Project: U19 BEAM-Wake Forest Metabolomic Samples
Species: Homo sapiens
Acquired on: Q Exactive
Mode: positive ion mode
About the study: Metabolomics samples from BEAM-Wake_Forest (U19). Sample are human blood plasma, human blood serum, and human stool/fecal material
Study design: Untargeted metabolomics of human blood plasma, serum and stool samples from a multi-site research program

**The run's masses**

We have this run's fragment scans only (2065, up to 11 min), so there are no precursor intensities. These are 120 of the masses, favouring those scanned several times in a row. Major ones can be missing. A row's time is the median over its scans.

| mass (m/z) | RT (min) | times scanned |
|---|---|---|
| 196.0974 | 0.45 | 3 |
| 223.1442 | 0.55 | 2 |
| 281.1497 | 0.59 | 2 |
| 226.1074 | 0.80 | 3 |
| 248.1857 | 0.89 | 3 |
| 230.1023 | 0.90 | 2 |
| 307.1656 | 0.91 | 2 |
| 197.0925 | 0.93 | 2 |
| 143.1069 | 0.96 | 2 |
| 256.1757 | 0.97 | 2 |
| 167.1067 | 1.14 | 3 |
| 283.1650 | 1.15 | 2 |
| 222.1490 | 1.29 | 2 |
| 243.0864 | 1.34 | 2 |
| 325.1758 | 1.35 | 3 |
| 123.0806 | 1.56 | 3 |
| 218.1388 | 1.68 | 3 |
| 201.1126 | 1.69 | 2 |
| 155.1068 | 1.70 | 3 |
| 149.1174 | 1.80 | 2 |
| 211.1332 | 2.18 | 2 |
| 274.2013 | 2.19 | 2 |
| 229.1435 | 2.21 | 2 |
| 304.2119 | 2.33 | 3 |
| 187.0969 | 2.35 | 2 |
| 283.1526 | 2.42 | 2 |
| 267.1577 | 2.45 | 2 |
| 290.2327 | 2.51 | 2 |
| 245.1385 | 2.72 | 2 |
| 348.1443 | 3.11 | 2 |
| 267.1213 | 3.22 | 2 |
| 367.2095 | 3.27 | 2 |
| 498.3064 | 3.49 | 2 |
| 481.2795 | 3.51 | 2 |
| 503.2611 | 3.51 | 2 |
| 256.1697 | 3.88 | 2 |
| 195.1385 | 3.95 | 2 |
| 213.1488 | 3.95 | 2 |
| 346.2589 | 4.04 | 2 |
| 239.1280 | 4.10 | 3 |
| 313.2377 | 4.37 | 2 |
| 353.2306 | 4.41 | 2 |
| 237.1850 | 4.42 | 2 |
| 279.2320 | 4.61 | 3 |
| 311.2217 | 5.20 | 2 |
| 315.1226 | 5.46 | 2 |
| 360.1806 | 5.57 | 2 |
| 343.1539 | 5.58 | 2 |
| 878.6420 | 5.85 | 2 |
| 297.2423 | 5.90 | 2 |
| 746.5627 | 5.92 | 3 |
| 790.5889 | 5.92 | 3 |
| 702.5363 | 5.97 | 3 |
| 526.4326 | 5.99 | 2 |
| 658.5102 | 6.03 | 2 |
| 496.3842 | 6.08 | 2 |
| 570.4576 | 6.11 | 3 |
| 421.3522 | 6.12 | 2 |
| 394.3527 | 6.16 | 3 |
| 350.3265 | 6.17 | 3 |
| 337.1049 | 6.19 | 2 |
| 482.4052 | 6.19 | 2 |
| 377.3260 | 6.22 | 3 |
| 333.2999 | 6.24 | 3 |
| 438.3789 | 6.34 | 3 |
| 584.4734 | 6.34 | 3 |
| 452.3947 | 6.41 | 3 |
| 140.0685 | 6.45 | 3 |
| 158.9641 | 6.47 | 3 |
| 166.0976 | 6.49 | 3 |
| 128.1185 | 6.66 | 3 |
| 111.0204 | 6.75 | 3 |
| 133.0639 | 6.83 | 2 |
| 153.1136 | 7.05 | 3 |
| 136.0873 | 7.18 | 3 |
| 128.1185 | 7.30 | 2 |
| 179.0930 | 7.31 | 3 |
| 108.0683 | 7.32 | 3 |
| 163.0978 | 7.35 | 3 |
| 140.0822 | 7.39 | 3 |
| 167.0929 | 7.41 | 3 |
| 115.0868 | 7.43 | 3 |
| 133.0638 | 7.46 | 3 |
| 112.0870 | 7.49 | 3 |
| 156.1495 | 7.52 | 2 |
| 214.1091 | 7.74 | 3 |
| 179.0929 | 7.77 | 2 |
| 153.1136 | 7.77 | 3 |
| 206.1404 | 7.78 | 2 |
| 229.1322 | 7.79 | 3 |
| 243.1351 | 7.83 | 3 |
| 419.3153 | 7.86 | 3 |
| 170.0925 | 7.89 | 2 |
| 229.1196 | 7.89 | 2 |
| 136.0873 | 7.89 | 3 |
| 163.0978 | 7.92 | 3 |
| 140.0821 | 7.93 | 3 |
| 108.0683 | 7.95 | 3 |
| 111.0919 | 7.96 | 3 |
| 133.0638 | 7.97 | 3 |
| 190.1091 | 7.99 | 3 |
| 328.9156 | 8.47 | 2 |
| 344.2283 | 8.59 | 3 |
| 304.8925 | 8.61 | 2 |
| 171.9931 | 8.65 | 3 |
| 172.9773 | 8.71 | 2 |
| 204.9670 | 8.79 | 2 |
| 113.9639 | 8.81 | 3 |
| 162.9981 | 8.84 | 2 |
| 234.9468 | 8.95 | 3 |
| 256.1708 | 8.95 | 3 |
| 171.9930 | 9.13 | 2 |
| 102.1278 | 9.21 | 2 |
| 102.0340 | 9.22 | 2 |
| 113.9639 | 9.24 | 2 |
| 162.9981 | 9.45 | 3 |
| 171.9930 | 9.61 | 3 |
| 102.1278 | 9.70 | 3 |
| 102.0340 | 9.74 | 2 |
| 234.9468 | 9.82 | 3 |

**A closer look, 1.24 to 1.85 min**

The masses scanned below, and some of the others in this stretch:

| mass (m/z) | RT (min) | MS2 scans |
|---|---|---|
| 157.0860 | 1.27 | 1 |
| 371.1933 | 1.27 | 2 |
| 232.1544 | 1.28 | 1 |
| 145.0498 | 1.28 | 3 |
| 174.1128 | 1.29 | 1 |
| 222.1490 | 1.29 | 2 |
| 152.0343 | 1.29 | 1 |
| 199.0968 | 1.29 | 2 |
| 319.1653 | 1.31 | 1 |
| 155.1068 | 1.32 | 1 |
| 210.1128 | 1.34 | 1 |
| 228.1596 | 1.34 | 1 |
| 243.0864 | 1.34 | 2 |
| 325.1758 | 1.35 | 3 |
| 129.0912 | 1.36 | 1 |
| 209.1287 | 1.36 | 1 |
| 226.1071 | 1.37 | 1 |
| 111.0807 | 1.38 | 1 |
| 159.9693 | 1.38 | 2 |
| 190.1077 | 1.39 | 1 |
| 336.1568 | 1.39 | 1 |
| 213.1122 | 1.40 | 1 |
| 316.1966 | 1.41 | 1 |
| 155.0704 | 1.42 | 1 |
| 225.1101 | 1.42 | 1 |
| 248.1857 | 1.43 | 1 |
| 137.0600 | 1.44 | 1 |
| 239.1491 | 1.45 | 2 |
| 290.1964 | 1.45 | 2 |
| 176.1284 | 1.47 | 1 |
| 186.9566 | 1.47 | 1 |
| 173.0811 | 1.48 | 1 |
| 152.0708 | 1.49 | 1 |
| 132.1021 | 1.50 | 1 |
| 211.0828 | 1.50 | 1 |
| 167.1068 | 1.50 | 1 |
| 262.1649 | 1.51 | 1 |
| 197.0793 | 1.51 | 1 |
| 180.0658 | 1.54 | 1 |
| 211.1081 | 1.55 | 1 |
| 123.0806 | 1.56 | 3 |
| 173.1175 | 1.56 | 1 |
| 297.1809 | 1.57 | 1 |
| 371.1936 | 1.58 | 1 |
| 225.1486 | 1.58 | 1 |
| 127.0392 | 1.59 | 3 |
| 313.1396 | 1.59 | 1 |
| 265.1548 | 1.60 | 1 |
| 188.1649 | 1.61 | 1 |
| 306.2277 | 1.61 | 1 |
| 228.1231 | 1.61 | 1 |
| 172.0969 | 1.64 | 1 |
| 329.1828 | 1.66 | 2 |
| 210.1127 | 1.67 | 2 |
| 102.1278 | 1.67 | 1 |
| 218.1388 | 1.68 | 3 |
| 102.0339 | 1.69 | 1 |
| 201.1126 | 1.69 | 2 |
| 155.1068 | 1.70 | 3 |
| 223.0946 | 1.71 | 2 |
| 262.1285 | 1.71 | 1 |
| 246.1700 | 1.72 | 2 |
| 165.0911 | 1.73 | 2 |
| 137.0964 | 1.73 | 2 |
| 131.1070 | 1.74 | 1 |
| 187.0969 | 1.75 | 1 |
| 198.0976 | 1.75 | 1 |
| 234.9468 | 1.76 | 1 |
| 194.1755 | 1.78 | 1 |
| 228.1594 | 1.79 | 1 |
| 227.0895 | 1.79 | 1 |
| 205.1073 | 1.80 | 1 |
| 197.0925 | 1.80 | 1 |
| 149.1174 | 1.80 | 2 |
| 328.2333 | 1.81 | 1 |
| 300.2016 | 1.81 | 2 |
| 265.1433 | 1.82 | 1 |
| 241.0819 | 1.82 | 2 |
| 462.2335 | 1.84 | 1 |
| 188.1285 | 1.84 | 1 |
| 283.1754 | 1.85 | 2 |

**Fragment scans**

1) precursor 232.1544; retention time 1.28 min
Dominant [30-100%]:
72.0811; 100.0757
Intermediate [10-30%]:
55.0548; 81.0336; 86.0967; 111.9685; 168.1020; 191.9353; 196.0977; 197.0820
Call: Ion formula C11H22NO4+; adduct and structure open. Confidence 1.00. Likely class: Carboxylic acids and derivatives.
Fragment ions:
  55.0548 C4H7+
  72.0811 C4H10N+
  81.0336 C5H5O+
  86.0967 C5H12N+
  100.0757 C5H10NO+
  168.1020 C9H14NO2+

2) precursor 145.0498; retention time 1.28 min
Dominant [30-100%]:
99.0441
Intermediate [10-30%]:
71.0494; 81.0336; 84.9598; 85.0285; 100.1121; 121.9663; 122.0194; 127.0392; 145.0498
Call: Ion formula C6H9O4+; adduct and structure open. Confidence 1.00.
Fragment ions:
  71.0494 C4H7O+ (loss of C2H2O3)
  81.0336 C5H5O+ (loss of CH2O2 + H2O)
  85.0285 C4H5O2+ (loss of C2H4O2)
  99.0441 C5H7O2+ (loss of CH2O2)
  127.0392 C6H7O3+ (loss of H2O)
  145.0498 precursor

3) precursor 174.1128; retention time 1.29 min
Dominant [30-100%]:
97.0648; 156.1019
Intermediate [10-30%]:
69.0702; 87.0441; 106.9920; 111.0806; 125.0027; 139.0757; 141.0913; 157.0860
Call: Ion formula C8H16NO3+; adduct and structure open. Confidence 1.00.
Fragment ions:
  69.0702 C5H9+
  87.0441 C4H7O2+ (loss of C4H9NO)
  97.0648 C6H9O+ (loss of C2H7NO2)
  111.0806 C7H11O+ (loss of CH5NO2)
  139.0757 C8H11O2+ (loss of H2O + NH3)
  156.1019 C8H14NO2+ (loss of H2O)
  157.0860 C8H13O3+ (loss of NH3)

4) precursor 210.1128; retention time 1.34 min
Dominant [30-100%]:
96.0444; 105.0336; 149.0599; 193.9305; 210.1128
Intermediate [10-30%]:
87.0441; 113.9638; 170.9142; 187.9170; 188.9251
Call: Ion formula C11H16NO3+; adduct and structure open. Confidence 0.96.
Fragment ions:
  87.0441 C4H7O2+
  96.0444 C5H6NO+
  105.0336 C7H5O+
  149.0599 C9H9O2+ (loss of C2H7NO)
  210.1128 precursor
Ranked candidates for C11H15NO3 [M+H]+:
  N,N-bis(2-hydroxyethyl)benzamide, O=C(c1ccccc1)N(CCO)CCO 22%
  other 78%

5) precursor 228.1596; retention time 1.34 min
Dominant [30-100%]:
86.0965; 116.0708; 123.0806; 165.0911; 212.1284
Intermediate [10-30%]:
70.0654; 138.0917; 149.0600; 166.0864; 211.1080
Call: Ion formula C12H22NO3+; adduct and structure open. Confidence 1.00.
Fragment ions:
  123.0806 C8H11O+
  165.0911 C10H13O2+
  166.0864 C9H12NO2+
  212.1284 C11H18NO3+ (loss of CH4)

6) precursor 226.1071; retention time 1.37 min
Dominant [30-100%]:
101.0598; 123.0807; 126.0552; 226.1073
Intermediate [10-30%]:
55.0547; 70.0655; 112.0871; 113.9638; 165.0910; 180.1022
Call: C11H16NO4+; most likely C11H15NO4 as [M+H]+. No structure assigned. Confidence 0.91.
Fragment ions:
  55.0547 C4H7+
  70.0655 C4H8N+
  101.0598 C5H9O2+
  123.0807 C8H11O+
  126.0552 C6H8NO2+
  165.0910 C10H13O2+ (loss of CH3NO2)
  180.1022 C10H14NO2+ (loss of CH2O2)
  226.1073 precursor

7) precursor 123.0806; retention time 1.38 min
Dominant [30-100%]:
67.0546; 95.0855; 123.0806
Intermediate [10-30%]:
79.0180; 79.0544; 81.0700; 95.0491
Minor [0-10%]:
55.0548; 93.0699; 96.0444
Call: Ion formula C8H11O+; adduct and structure open. Confidence 1.00.
Fragment ions:
  55.0548 C4H7+ (loss of C4H4O)
  67.0546 C5H7+ (loss of C3H4O)
  79.0180 C5H3O+ (loss of C3H8)
  79.0544 C6H7+ (loss of C2H4O)
  81.0700 C6H9+ (loss of C2H2O)
  93.0699 C7H9+ (loss of CH2O)
  95.0491 C6H7O+ (loss of C2H4)
  95.0855 C7H11+ (loss of CO)
  123.0806 precursor

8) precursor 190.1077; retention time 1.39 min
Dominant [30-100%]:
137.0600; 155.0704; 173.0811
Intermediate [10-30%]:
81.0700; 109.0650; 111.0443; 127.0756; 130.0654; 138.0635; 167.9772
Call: Ion formula C8H16NO4+; adduct and structure open. Confidence 1.00.
Fragment ions:
  81.0700 C6H9+
  109.0650 C7H9O+
  111.0443 C6H7O2+
  127.0756 C7H11O2+ (loss of CH5NO2)
  137.0600 C8H9O2+ (loss of 2 H2O + NH3)
  155.0704 C8H11O3+ (loss of H2O + NH3)
  173.0811 C8H13O4+ (loss of NH3)

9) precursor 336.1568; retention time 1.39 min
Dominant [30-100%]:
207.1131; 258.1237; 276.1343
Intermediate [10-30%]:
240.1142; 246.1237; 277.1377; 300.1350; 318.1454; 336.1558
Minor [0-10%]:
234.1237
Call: C16H22N3O5+; most likely C16H21N3O5 as [M+H]+. No structure assigned. Confidence 0.91.
Fragment ions:
  207.1131 C11H15N2O2+
  234.1237 C12H16N3O2+
  240.1142 C14H14N3O+
  246.1237 C13H16N3O2+ (loss of C3H6O3)
  258.1237 C14H16N3O2+ (loss of C2H6O3)
  276.1343 C14H18N3O3+ (loss of C2H4O2)
  300.1350 C16H18N3O3+ (loss of 2 H2O)
  318.1454 C16H20N3O4+ (loss of H2O)
  336.1558 precursor

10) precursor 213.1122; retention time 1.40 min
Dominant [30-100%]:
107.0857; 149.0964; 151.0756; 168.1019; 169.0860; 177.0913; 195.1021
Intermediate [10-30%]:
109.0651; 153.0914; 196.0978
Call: Ion formula C11H17O4+; adduct and structure open. Confidence 1.00.
Fragment ions:
  107.0857 C8H11+
  109.0651 C7H9O+
  149.0964 C10H13O+ (loss of CH2O2 + H2O)
  151.0756 C9H11O2+ (loss of C2H6O2)
  153.0914 C9H13O2+ (loss of C2H4O2)
  169.0860 C9H13O3+ (loss of C2H4O)
  177.0913 C11H13O2+ (loss of 2 H2O)
  195.1021 C11H15O3+ (loss of H2O)

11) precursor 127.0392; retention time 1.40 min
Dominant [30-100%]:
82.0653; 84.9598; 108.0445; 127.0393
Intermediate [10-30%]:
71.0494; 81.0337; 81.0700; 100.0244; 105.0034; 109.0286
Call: Ion formula C6H7O3+; adduct and structure open. A better scan would help confirm this. Some main peaks are unassigned, so the spectrum may be mixed.

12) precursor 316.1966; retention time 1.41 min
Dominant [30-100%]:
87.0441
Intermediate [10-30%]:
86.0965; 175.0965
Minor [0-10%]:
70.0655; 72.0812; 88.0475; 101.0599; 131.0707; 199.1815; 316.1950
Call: Small ions: 101.0599 C5H9O2+, 87.0441 C4H7O2+, 86.0965 C5H12N+, 72.0812 C4H10N+, 70.0655 C4H8N+. Formula: undetermined. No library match.

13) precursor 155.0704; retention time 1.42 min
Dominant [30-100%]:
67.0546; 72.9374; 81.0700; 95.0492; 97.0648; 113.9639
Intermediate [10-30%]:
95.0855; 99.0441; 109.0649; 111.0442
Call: Ion formula C8H11O3+; adduct and structure open. Confidence 0.96.
Fragment ions:
  67.0546 C5H7+ (loss of C3H4O3)
  81.0700 C6H9+ (loss of C2H2O3)
  95.0492 C6H7O+ (loss of C2H4O2)
  97.0648 C6H9O+ (loss of C2H2O2)
  99.0441 C5H7O2+ (loss of C3H4O)
  109.0649 C7H9O+ (loss of CH2O2)
  111.0442 C6H7O2+ (loss of C2H4O)

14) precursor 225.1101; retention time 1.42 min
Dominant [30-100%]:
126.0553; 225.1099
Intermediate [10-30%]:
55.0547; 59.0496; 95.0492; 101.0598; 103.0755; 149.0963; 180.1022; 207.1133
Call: Small ions: 103.0755 C5H11O2+, 101.0598 C5H9O2+, 59.0496 C3H7O+, 55.0547 C4H7+. Formula: undetermined. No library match.

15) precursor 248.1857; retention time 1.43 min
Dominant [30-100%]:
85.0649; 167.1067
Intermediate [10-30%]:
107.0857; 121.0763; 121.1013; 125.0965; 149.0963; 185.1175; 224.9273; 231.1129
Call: C12H26NO4+; most likely C12H22O4 as [M+NH4]+. No structure assigned. Confidence 0.93.
Fragment ions:
  85.0649 C5H9O+
  107.0857 C8H11+
  121.1013 C9H13+
  125.0965 C8H13O+
  149.0963 C10H13O+
  167.1067 C10H15O2+
  185.1175 C10H17O3+

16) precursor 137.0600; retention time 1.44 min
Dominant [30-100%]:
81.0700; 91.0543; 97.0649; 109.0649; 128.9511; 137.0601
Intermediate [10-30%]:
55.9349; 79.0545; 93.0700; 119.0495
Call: Ion formula C8H9O2+; adduct and structure open. Confidence 1.00.
Fragment ions:
  79.0545 C6H7+ (loss of C2H2O2)
  81.0700 C6H9+ (loss of C2O2)
  91.0543 C7H7+ (loss of CH2O2)
  93.0700 C7H9+ (loss of CO2)
  109.0649 C7H9O+ (loss of CO)
  119.0495 C8H7O+ (loss of H2O)
  137.0601 precursor

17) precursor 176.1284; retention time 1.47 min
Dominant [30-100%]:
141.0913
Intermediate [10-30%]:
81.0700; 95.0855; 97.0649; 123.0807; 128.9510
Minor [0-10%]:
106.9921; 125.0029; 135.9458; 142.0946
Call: C8H18NO3+; most likely C8H14O3 as [M+NH4]+. No structure assigned. Confidence 0.95.
Fragment ions:
  81.0700 C6H9+
  95.0855 C7H11+
  97.0649 C6H9O+
  123.0807 C8H11O+ (loss of 2 H2O + NH3)
  141.0913 C8H13O2+ (loss of H2O + NH3)
Ranked candidates for C8H14O3 [M+NH4]+:
  5-ethyl-5-[(1R)-1-hydroxyethyl]oxolan-2-one, CCC1(C(C)O)CCC(=O)O1 5%
  4-ethyl-5-oxohexanoic acid, CCC(CCC(=O)O)C(C)=O 5%
  6-(1-hydroxyethyl)-5-methyloxan-2-one, CC(O)C1OC(=O)CCC1C 4%
  other 86%

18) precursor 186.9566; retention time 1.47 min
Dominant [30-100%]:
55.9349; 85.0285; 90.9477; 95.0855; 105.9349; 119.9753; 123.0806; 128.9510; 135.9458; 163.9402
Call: Likely iron adduct ion: FeC4H5NO4+. Confidence 0.88.

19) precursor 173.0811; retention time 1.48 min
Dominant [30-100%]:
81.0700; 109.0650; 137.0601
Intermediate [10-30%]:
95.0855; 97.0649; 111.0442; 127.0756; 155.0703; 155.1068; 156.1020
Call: C8H13O4+; most likely C8H12O4 as [M+H]+. No structure assigned. Confidence 0.81.
Fragment ions:
  81.0700 C6H9+ (loss of C2H4O4)
  95.0855 C7H11+ (loss of CH2O4)
  97.0649 C6H9O+ (loss of C2H4O3)
  109.0650 C7H9O+ (loss of CH2O2 + H2O)
  111.0442 C6H7O2+ (loss of C2H6O2)
  127.0756 C7H11O2+ (loss of CH2O2)
  137.0601 C8H9O2+ (loss of 2 H2O)
  155.0703 C8H11O3+ (loss of H2O)

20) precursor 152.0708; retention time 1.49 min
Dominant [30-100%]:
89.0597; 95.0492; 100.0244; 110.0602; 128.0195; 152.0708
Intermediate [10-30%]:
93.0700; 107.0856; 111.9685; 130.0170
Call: Ion formula C8H10NO2+; adduct and structure open. May be an in-source fragment.

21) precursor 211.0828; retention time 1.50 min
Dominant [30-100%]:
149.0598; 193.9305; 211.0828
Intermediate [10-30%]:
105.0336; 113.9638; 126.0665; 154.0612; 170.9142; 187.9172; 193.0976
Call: C8H11N4O3+; most likely C8H10N4O3 as [M+H]+. No structure assigned.

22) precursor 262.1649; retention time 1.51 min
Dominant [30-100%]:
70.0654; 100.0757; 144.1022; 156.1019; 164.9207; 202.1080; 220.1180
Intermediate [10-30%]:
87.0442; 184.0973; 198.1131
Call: Ion formula C12H24NO5+; adduct and structure open. Confidence 1.00.
Fragment ions:
  87.0442 C4H7O2+
  156.1019 C8H14NO2+
  184.0973 C9H14NO3+
  198.1131 C10H16NO3+
  202.1080 C9H16NO4+ (loss of C3H8O)
  220.1180 C9H18NO5+ (loss of C3H6)

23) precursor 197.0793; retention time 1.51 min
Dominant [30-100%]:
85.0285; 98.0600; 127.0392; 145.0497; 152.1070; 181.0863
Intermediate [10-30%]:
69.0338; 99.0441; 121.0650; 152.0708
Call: Small ions: 152.0708 C8H10NO2+, 145.0497 C6H9O4+, 127.0392 C6H7O3+, 121.0650 C8H9O+, 99.0441 C5H7O2+, 85.0285 C4H5O2+, 69.0338 C4H5O+. Formula: undetermined. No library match.

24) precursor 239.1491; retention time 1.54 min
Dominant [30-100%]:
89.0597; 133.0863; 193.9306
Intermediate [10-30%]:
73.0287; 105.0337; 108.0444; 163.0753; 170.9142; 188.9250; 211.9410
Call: Small ions: 133.0863 C6H13O3+, 108.0444 C6H6NO+, 89.0597 C4H9O2+. Formula: undetermined. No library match.

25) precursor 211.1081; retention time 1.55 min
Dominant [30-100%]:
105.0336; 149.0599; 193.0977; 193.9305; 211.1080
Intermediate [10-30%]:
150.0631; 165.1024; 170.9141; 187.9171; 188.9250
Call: Ion formula C10H15N2O3+; adduct and structure open. Confidence 0.99.
Fragment ions:
  105.0336 C7H5O+
  149.0599 C9H9O2+ (loss of CH6N2O)
  165.1024 C9H13N2O+ (loss of CH2O2)
  193.0977 C10H13N2O2+ (loss of H2O)
  211.1080 precursor
Ranked candidates:
  2-amino-4-oxo-4-phenylbutanoic acid, NC(CC(=O)c1ccccc1)C(=O)O as [M+NH4]+ 8%
  Pelopurin A, O=C1C2CCCN2C(=O)C2(O)CCCN12 as [M+H]+ 7%
  other 85%

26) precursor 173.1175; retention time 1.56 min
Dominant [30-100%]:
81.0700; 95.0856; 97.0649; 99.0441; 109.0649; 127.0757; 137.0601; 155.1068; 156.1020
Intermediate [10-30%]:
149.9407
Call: C9H17O3+; most likely C9H16O3 as [M+H]+. No structure assigned. Confidence 0.96.
Fragment ions:
  81.0700 C6H9+ (loss of C3H8O3)
  95.0856 C7H11+ (loss of C2H6O3)
  97.0649 C6H9O+ (loss of C3H8O2)
  99.0441 C5H7O2+ (loss of C4H10O)
  109.0649 C7H9O+
  127.0757 C7H11O2+ (loss of C2H6O)
  155.1068 C9H15O2+ (loss of H2O)

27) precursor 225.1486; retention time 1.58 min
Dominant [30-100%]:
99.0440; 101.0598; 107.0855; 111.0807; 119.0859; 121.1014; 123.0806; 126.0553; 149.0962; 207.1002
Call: Ion formula C13H21O3+; adduct and structure open. Confidence 1.00.
Fragment ions:
  99.0440 C5H7O2+
  101.0598 C5H9O2+
  107.0855 C8H11+
  111.0807 C7H11O+
  119.0859 C9H11+
  121.1014 C9H13+
  123.0806 C8H11O+
  149.0962 C10H13O+ (loss of C3H8O2)

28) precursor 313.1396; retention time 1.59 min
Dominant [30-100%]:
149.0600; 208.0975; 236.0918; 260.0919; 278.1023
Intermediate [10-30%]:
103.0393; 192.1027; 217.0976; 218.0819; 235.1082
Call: C14H21N2O6+; most likely C14H17NO6 as [M+NH4]+. No structure assigned. Confidence 0.76.
Fragment ions:
  103.0393 C4H7O3+
  149.0600 C9H9O2+
  192.1027 C11H14NO2+
  208.0975 C11H14NO3+
  217.0976 C12H13N2O2+
  218.0819 C12H12NO3+
  235.1082 C12H15N2O3+ (loss of C2H6O3)
  236.0918 C12H14NO4+ (loss of C2H7NO2)
  260.0919 C14H14NO4+ (loss of 2 H2O + NH3)
  278.1023 C14H16NO5+ (loss of H2O + NH3)

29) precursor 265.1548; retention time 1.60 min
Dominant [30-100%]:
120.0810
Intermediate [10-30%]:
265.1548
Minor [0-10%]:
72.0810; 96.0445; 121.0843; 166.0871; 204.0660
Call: Formula C14H20N2O3, ion [M+H]+. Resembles Phenylalanylvaline (CC(C)C(NC(=O)C(N)Cc1ccccc1)C(=O)O) but not peak for peak; possibly an isomer. Compound class: Organic acids and derivatives / Carboxylic acids and derivatives.
Fragment ions:
  72.0810 C4H10N+
  120.0810 C8H10N+
  265.1548 precursor

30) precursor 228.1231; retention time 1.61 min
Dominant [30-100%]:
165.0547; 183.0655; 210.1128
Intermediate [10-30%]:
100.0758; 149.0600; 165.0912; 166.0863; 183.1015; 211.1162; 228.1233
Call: C11H18NO4+; most likely C11H17NO4 as [M+H]+. No structure assigned. Confidence 0.84.
Fragment ions:
  100.0758 C5H10NO+
  149.0600 C9H9O2+
  165.0547 C9H9O3+
  165.0912 C10H13O2+ (loss of CH5NO2)
  166.0863 C9H12NO2+ (loss of C2H6O2)
  183.0655 C9H11O4+ (loss of C2H7N)
  183.1015 C10H15O3+ (loss of CH3NO)
  210.1128 C11H16NO3+ (loss of H2O)
  228.1233 precursor

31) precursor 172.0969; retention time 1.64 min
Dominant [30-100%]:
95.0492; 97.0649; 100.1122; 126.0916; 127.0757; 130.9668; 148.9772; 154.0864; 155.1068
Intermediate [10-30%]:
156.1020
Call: Ion formula C8H14NO3+; adduct and structure open. Confidence 0.98.
Fragment ions:
  95.0492 C6H7O+ (loss of C2H7NO2)
  97.0649 C6H9O+ (loss of C2H5NO2)
  100.1122 C6H14N+ (loss of C2O3)
  126.0916 C7H12NO+ (loss of CH2O2)
  127.0757 C7H11O2+ (loss of CH3NO)
  154.0864 C8H12NO2+ (loss of H2O)

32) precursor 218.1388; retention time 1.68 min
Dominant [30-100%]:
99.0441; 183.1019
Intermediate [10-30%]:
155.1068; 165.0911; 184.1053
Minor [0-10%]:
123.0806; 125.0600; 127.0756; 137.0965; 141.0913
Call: C10H20NO4+; most likely C10H16O4 as [M+NH4]+. No structure assigned. Confidence 0.99.
Fragment ions:
  99.0441 C5H7O2+
  123.0806 C8H11O+
  127.0756 C7H11O2+ (loss of C3H9NO2)
  137.0965 C9H13O+
  141.0913 C8H13O2+ (loss of C2H7NO2)
  155.1068 C9H15O2+ (loss of CH5NO2)
  165.0911 C10H13O2+ (loss of 2 H2O + NH3)
  183.1019 C10H15O3+ (loss of H2O + NH3)
Ranked candidates for C10H16O4 [M+NH4]+:
  6,9-dioxo-decanoic acid, CC(=O)CCC(=O)CCCCC(=O)O 18%
  other 82%

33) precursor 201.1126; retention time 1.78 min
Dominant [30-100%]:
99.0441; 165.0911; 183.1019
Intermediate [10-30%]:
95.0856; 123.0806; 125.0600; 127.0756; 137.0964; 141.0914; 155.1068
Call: Elutes with scan 32, and the two masses fit one molecule, C10H16O4, as [M+NH4]+ there and [M+H]+ here. That would make the ion C10H17O4+.
Fragment ions:
  95.0856 C7H11+
  99.0441 C5H7O2+
  123.0806 C8H11O+ (loss of C2H6O3)
  125.0600 C7H9O2+ (loss of C3H8O2)
  127.0756 C7H11O2+ (loss of C3H6O2)
  137.0964 C9H13O+ (loss of CH2O2 + H2O)
  141.0914 C8H13O2+ (loss of C2H4O2)
  155.1068 C9H15O2+ (loss of CH2O2)
  165.0911 C10H13O2+ (loss of 2 H2O)
  183.1019 C10H15O3+ (loss of H2O)

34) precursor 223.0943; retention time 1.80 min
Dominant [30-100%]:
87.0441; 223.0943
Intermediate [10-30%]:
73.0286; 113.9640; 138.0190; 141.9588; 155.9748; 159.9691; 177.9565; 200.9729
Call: Comes out with scan 32, and together they fit one molecule, C10H16O4, as [M+NH4]+ there and [M+Na]+ here. That would make the ion C10H16NaO4+.

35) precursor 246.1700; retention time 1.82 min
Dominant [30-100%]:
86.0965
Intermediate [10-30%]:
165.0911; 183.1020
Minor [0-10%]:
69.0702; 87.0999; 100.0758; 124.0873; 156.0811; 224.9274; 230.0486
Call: Ion formula C12H24NO4+; adduct and structure open. Confidence 0.99. Likely class: Carboxylic acids and derivatives.
Fragment ions:
  69.0702 C5H9+
  86.0965 C5H12N+
  100.0758 C5H10NO+
  165.0911 C10H13O2+
  183.1020 C10H15O3+

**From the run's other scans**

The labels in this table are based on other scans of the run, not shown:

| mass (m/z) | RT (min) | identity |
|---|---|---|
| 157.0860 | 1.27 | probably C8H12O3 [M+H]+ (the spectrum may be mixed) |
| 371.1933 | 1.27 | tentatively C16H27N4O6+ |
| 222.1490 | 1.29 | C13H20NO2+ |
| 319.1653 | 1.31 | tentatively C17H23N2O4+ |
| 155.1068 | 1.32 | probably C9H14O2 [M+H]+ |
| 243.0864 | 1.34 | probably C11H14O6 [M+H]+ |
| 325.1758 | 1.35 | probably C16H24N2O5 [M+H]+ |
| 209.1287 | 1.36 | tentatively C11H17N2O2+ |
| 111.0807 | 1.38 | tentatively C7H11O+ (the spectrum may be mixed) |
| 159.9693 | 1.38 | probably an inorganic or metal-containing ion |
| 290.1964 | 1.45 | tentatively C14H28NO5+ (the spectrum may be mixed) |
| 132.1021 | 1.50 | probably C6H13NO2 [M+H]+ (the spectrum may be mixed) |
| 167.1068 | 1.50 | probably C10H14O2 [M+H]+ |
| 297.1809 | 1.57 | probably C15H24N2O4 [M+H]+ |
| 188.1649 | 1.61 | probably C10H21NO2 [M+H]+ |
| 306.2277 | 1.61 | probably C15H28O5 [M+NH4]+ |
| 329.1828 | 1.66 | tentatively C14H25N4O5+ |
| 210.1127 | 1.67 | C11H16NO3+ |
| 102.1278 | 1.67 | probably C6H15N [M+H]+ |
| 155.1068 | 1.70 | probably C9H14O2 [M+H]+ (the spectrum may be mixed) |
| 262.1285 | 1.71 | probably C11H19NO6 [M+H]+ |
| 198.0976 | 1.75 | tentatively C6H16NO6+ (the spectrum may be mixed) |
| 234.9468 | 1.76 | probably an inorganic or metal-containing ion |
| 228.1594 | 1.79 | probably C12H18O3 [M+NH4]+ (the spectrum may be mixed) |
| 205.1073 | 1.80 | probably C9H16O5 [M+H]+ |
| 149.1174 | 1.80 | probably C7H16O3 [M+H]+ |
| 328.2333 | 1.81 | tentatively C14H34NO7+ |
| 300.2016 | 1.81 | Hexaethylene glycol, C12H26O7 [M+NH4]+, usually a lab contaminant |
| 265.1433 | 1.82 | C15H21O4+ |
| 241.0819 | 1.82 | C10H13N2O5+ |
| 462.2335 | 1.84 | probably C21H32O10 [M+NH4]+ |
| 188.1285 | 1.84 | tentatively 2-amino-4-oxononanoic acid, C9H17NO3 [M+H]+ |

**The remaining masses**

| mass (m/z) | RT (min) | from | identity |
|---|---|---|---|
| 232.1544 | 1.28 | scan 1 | C11H22NO4+ |
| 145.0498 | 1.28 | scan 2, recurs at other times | C6H9O4+ (perhaps background, or a peak's tail) |
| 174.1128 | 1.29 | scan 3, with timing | probably [M+NH4]+ of the molecule that gives 157.0860 (C8H12O3) |
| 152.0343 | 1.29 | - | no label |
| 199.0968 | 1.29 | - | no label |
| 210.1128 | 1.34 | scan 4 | C11H16NO3+ |
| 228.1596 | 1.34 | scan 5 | C12H22NO3+ |
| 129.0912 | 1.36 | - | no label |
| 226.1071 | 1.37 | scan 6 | probably C11H15NO4 [M+H]+ |
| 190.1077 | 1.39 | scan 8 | C8H16NO4+ |
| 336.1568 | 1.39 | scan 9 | probably C16H21N3O5 [M+H]+ |
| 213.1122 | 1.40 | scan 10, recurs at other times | C11H17O4+ (perhaps background, or a peak's tail) |
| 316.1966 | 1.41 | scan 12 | no label |
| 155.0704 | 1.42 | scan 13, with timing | probably [M+H-H2O]+ of the molecule that gives 173.0811 (C8H12O4) |
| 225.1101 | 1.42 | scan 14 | no label |
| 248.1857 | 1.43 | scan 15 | probably C12H22O4 [M+NH4]+ |
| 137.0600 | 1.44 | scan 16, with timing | probably [M+H-2H2O]+ of the molecule that gives 173.0811 (C8H12O4) |
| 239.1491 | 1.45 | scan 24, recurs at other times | no label (perhaps background, or a peak's tail) |
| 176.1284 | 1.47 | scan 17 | probably C8H14O3 [M+NH4]+ |
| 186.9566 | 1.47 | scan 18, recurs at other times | probably an iron adduct ion (perhaps background, or a peak's tail) |
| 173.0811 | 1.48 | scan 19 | probably C8H12O4 [M+H]+ |
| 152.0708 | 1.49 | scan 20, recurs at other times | probably C8H10NO2+ (perhaps background, or a peak's tail) |
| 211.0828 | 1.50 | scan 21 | probably C8H10N4O3 [M+H]+ |
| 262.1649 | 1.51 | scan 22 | C12H24NO5+ |
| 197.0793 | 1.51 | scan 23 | no label |
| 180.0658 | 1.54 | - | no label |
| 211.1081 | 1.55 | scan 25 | C10H15N2O3+ |
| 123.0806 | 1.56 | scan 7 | C8H11O+ |
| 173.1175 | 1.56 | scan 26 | probably C9H16O3 [M+H]+ |
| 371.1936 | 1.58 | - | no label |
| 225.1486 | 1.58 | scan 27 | C13H21O3+ |
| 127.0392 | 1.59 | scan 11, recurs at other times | probably C6H7O3+ (the spectrum may be mixed) (perhaps background, or a peak's tail) |
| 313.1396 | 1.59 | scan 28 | probably C14H17NO6 [M+NH4]+ |
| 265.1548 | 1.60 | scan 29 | tentatively Phenylalanylvaline or an isomer, C14H20N2O3 [M+H]+ |
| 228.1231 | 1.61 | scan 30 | probably C11H17NO4 [M+H]+ |
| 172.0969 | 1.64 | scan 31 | C8H14NO3+ |
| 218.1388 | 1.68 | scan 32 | probably C10H16O4 [M+NH4]+ |
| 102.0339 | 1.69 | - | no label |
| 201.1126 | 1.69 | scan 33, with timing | probably [M+H]+ of the molecule that gives 218.1388 (C10H16O4) |
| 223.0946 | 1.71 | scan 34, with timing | probably [M+Na]+ of the molecule that gives 218.1388 (C10H16O4) |
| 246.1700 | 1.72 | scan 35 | C12H24NO4+ |
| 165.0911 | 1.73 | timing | probably [M+H-2H2O]+ of the molecule that gives 218.1388 (C10H16O4) |
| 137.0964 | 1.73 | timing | probably [M+H-H2O]+ of the molecule that gives 155.1068 (C9H14O2) |
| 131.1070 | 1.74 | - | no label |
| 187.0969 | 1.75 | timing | probably [M+H-H2O]+ of the molecule that gives 205.1073 (C9H16O5) |
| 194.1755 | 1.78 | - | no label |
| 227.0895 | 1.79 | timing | probably [M+Na]+ of the molecule that gives 205.1073 (C9H16O5) |
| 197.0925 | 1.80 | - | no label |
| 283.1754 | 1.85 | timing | probably [M+H]+ of the molecule that gives 300.2016 (Hexaethylene glycol), usually a lab contaminant |

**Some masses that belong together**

- At 1.27 min, 2 masses probably come from one molecule, C8H12O3: 157.0860 [M+H]+ and 174.1128 [M+NH4]+.
- At 1.48 min, 3 masses probably come from one molecule, C8H12O4: 173.0811 [M+H]+, 155.0704 [M+H-H2O]+ and 137.0600 [M+H-2H2O]+.
- At 1.68 min, 4 masses probably come from one molecule, C10H16O4: 218.1388 [M+NH4]+, 201.1126 [M+H]+, 223.0946 [M+Na]+ and 165.0911 [M+H-2H2O]+.
- At 1.70 min, 2 masses probably come from one molecule, C9H14O2: 155.1068 [M+H]+ and 137.0964 [M+H-H2O]+.
- At 1.80 min, 3 masses probably come from one molecule, C9H16O5: 205.1073 [M+H]+, 227.0895 [M+Na]+ and 187.0969 [M+H-H2O]+.
- At 1.81 min, 2 masses probably come from one molecule, Hexaethylene glycol (C12H26O7), usually a lab contaminant: 300.2016 [M+NH4]+ and 283.1754 [M+H]+.